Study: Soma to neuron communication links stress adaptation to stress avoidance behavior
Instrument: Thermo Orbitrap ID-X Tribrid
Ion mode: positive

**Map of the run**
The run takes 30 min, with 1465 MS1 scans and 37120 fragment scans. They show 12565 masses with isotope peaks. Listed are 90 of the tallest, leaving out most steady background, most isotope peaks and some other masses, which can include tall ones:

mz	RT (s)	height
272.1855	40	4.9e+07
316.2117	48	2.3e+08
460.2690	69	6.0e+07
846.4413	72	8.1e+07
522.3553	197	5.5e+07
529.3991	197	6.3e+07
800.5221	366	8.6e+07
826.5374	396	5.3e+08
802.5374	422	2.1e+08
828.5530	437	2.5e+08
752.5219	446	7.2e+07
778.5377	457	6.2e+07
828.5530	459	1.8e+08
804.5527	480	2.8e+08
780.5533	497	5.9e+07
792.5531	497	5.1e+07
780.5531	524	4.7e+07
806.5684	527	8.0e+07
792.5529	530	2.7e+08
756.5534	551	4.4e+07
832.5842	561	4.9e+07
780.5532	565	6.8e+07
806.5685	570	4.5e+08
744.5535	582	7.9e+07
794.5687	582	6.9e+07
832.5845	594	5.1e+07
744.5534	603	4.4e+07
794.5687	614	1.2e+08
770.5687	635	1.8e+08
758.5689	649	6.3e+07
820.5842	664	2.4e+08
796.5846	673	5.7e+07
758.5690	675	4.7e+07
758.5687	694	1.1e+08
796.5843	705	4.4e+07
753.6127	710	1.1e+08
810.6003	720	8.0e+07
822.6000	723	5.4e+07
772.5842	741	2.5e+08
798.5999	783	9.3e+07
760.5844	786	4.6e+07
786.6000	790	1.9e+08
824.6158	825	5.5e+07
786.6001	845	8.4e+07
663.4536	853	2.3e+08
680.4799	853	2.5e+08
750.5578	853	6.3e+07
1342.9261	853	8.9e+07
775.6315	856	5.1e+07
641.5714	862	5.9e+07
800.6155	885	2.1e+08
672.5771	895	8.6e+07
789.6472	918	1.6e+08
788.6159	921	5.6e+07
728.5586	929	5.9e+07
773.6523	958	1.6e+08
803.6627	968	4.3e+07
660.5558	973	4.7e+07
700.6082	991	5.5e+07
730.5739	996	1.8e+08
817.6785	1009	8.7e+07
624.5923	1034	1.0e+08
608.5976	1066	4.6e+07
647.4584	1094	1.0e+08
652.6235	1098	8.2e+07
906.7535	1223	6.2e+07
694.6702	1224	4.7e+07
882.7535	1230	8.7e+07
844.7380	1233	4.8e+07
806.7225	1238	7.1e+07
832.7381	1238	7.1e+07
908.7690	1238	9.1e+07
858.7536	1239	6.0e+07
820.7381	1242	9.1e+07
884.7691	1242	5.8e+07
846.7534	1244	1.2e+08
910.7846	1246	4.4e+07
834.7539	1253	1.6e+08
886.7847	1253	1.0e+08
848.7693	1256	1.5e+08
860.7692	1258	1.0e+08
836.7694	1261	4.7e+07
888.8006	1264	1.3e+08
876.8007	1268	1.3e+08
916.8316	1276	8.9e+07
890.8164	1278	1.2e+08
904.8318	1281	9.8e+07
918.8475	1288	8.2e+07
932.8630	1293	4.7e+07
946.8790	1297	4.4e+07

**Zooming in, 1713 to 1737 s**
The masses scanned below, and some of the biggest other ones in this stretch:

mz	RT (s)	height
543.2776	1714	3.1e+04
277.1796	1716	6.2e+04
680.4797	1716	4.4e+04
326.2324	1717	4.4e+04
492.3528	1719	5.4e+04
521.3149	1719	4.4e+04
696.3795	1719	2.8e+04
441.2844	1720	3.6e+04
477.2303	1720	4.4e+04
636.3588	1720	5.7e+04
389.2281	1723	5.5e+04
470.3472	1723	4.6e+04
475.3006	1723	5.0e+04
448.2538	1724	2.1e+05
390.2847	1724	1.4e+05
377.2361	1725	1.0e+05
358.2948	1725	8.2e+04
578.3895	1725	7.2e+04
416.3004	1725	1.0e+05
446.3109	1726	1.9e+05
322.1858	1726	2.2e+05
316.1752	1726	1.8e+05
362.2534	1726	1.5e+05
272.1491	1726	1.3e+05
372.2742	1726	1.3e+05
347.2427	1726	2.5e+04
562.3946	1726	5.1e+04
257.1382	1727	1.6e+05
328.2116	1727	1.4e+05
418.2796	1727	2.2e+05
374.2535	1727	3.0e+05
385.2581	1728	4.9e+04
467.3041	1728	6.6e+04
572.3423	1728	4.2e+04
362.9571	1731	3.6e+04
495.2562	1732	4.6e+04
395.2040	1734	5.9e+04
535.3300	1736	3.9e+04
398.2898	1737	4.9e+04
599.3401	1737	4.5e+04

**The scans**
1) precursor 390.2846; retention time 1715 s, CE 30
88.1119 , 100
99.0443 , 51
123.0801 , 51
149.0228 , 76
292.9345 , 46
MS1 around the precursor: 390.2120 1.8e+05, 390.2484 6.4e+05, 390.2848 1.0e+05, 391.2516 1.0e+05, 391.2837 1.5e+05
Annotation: Ion formula probably C20H40NO6+. A better scan would help confirm this. (p = 0.87) The spectrum may be mixed.
Assigned peaks:
m/z 88.1119 C5H14N+
m/z 99.0443 C5H7O2+
m/z 123.0801 C8H11O+
m/z 149.0228 C8H5O3+

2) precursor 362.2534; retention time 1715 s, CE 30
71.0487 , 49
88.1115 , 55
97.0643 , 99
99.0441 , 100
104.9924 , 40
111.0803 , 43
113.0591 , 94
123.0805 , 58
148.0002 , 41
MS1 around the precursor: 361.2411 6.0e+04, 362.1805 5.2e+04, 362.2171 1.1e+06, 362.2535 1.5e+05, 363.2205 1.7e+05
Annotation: Ion formula probably C18H36NO6+. (p = 0.85) The spectrum may be mixed.
Assigned peaks:
m/z 71.0487 C4H7O+
m/z 88.1115 C5H14N+
m/z 97.0643 C6H9O+
m/z 99.0441 C5H7O2+
m/z 111.0803 C7H11O+
m/z 113.0591 C6H9O2+
m/z 123.0805 C8H11O+

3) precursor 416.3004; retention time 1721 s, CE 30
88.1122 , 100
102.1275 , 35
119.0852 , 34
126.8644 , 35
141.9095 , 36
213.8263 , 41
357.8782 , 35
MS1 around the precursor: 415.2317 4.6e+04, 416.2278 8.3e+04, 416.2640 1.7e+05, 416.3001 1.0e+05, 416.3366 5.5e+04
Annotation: Ion formula probably C22H42NO6+. A better scan would help confirm this. (p = 0.83) The spectrum may be mixed.
Assigned peaks:
m/z 88.1122 C5H14N+
m/z 102.1275 C6H16N+
m/z 119.0852 C9H11+

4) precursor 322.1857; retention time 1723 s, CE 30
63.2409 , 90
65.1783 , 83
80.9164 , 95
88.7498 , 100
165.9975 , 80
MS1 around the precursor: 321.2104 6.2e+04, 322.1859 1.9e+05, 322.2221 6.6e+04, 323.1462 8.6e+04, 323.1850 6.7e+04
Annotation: Ion formula probably C14H28NO7+. A better scan would help confirm this. Much of the strong signal is not assigned to this ion.

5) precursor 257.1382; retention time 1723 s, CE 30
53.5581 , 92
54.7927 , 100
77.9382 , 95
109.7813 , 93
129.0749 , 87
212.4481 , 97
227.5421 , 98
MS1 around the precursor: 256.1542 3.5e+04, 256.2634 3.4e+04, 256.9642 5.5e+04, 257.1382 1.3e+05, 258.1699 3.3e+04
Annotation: Ion formula probably C13H21O5+. A better scan would help confirm this. Much of the strong signal is not assigned to this ion. The spectrum may be mixed.

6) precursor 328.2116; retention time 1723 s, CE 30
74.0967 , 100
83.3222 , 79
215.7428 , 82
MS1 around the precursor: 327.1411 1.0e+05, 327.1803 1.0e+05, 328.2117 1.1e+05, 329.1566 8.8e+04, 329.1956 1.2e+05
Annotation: Ion formula probably C17H30NO5+. A better scan would help confirm this. Much of the strong signal is not assigned to this ion. The spectrum may be mixed.

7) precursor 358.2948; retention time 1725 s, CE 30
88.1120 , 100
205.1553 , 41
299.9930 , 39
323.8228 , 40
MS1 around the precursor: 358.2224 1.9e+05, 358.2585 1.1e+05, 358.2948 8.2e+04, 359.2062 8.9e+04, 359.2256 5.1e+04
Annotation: Ion formula probably C20H40NO4+. Much of the strong signal is not assigned to this ion. The spectrum may be mixed.

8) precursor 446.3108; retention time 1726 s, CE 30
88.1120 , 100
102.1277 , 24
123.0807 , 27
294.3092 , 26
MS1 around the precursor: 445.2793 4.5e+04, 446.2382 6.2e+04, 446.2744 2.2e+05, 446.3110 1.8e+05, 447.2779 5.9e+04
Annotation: Ion formula probably C23H44NO7+. A better scan would help confirm this. (p = 0.72) The spectrum may be mixed.
Assigned peaks:
m/z 88.1120 C5H14N+
m/z 102.1277 C6H16N+
m/z 123.0807 C8H11O+

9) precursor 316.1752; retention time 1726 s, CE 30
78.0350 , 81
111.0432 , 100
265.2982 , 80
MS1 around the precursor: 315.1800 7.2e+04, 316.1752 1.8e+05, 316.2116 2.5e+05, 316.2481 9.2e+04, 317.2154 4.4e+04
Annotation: The ion is C15H26NO6+. A better scan would help confirm this. The spectrum may be mixed.

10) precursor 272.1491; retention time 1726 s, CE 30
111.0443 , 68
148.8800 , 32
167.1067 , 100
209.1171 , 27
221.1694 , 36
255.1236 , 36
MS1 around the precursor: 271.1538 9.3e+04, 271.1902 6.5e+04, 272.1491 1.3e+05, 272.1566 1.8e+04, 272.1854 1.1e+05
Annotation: Ion formula probably C13H22NO5+. (p = 0.83) The spectrum may be mixed.
Assigned peaks:
m/z 111.0443 C6H7O2+ (C7H15NO3 lost)
m/z 167.1067 C10H15O2+ (C3H7NO3 lost)
m/z 209.1171 C12H17O3+ (CH5NO2 lost)

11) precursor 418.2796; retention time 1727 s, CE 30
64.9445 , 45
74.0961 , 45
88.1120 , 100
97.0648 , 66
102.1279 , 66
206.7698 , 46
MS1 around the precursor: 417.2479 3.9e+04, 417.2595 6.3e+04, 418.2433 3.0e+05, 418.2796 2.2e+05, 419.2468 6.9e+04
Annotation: The ion is C21H40NO7+. A better scan would help confirm this. (p = 0.91) The spectrum may be mixed.
Assigned peaks:
m/z 74.0961 C4H12N+
m/z 88.1120 C5H14N+
m/z 97.0648 C6H9O+
m/z 102.1279 C6H16N+

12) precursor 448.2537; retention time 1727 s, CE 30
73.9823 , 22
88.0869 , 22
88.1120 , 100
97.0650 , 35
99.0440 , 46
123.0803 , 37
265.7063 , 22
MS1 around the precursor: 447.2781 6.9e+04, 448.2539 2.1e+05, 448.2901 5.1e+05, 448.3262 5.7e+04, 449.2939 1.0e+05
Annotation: Fragments with one fitting formula: 123.0803 C8H11O+, 99.0440 C5H7O2+, 97.0650 C6H9O+, 88.1120 C5H14N+, 88.0869 C3H10N3+. The spectrum may be mixed.

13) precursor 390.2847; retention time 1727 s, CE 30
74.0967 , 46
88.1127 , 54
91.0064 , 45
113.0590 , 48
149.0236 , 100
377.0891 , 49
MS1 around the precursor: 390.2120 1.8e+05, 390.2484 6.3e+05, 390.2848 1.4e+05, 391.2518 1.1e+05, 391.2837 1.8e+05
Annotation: Ion formula probably C20H40NO6+. A better scan would help confirm this. (p = 0.82) The spectrum may be mixed.
Assigned peaks:
m/z 74.0967 C4H12N+
m/z 88.1127 C5H14N+
m/z 113.0590 C6H9O2+
m/z 149.0236 C8H5O3+

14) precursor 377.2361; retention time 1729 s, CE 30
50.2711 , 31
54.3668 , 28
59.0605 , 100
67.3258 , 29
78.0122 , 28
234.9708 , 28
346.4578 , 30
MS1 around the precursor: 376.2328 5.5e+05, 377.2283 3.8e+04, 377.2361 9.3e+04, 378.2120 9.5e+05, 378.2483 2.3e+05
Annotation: Ion formula probably C18H34NO7+. The selected precursor is its M+1 isotope peak. The spectrum may be mixed.

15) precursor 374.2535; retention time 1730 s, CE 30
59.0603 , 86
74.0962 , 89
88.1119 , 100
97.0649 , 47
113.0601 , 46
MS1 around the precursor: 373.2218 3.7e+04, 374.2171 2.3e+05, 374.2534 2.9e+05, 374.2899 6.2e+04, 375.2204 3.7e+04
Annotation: Ion formula probably C19H36NO6+. A better scan would help confirm this. (p = 0.84) The spectrum may be mixed.
Assigned peaks:
m/z 74.0962 C4H12N+
m/z 88.1119 C5H14N+
m/z 97.0649 C6H9O+
m/z 113.0601 C6H9O2+

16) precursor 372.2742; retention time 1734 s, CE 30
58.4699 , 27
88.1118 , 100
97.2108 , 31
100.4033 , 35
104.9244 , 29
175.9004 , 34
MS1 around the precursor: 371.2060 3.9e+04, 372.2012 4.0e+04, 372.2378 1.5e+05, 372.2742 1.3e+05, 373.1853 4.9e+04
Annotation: Ion formula probably C20H38NO5+. Much of the strong signal is not assigned to this ion. The spectrum may be mixed.

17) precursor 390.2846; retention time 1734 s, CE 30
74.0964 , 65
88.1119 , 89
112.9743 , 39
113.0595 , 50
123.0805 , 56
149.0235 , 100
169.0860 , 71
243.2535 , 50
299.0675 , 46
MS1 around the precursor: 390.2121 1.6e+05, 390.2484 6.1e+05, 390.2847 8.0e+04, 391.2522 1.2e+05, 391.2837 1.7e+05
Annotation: Ion formula probably C20H40NO6+. A better scan would help confirm this. (p = 0.82) The spectrum may be mixed.
Assigned peaks:
m/z 74.0964 C4H12N+
m/z 88.1119 C5H14N+
m/z 113.0595 C6H9O2+
m/z 123.0805 C8H11O+
m/z 149.0235 C8H5O3+
m/z 169.0860 C9H13O3+

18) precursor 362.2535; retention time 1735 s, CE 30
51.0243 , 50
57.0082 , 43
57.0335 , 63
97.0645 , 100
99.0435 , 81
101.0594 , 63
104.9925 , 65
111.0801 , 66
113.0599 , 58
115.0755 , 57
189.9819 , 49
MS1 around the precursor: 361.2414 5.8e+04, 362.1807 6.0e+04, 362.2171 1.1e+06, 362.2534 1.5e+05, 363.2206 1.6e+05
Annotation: Ion formula probably C18H36NO6+. (p = 0.85) The spectrum may be mixed.
Assigned peaks:
m/z 57.0335 C3H5O+
m/z 97.0645 C6H9O+
m/z 99.0435 C5H7O2+
m/z 101.0594 C5H9O2+
m/z 111.0801 C7H11O+
m/z 113.0599 C6H9O2+
m/z 115.0755 C6H11O2+

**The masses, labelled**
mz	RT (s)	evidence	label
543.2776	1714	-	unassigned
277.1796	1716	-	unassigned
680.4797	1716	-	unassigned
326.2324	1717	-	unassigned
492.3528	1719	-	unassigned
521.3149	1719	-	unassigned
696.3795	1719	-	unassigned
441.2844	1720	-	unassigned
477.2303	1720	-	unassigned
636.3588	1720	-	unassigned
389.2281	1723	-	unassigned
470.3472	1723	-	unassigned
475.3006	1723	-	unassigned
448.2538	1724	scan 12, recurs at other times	unassigned (perhaps background, or a peak's tail)
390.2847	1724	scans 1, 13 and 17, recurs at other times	tentatively C20H40NO6+ (the spectrum may be mixed) (perhaps background, or a peak's tail)
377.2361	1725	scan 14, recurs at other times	perhaps an isotope peak of C18H34NO7+ (perhaps background, or a peak's tail)
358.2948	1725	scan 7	tentatively C20H40NO4+ (the spectrum may be mixed)
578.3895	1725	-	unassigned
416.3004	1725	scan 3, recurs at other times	tentatively C22H42NO6+ (the spectrum may be mixed) (perhaps background, or a peak's tail)
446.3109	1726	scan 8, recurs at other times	tentatively C23H44NO7+ (the spectrum may be mixed) (perhaps background, or a peak's tail)
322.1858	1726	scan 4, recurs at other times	tentatively C14H28NO7+ (the spectrum may be mixed) (perhaps background, or a peak's tail)
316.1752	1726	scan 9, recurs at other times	probably C15H26NO6+ (the spectrum may be mixed) (perhaps background, or a peak's tail)
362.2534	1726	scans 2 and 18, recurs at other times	tentatively C18H36NO6+ (the spectrum may be mixed) (perhaps background, or a peak's tail)
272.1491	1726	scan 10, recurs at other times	tentatively C13H22NO5+ (the spectrum may be mixed) (perhaps background, or a peak's tail)
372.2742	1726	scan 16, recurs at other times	tentatively C20H38NO5+ (the spectrum may be mixed) (perhaps background, or a peak's tail)
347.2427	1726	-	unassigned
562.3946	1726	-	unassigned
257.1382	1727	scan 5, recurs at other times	tentatively C13H21O5+ (the spectrum may be mixed) (perhaps background, or a peak's tail)
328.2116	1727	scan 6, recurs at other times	tentatively C17H30NO5+ (the spectrum may be mixed) (perhaps background, or a peak's tail)
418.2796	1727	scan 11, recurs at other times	probably C21H40NO7+ (the spectrum may be mixed) (perhaps background, or a peak's tail)
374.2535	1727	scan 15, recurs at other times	tentatively C19H36NO6+ (the spectrum may be mixed) (perhaps background, or a peak's tail)
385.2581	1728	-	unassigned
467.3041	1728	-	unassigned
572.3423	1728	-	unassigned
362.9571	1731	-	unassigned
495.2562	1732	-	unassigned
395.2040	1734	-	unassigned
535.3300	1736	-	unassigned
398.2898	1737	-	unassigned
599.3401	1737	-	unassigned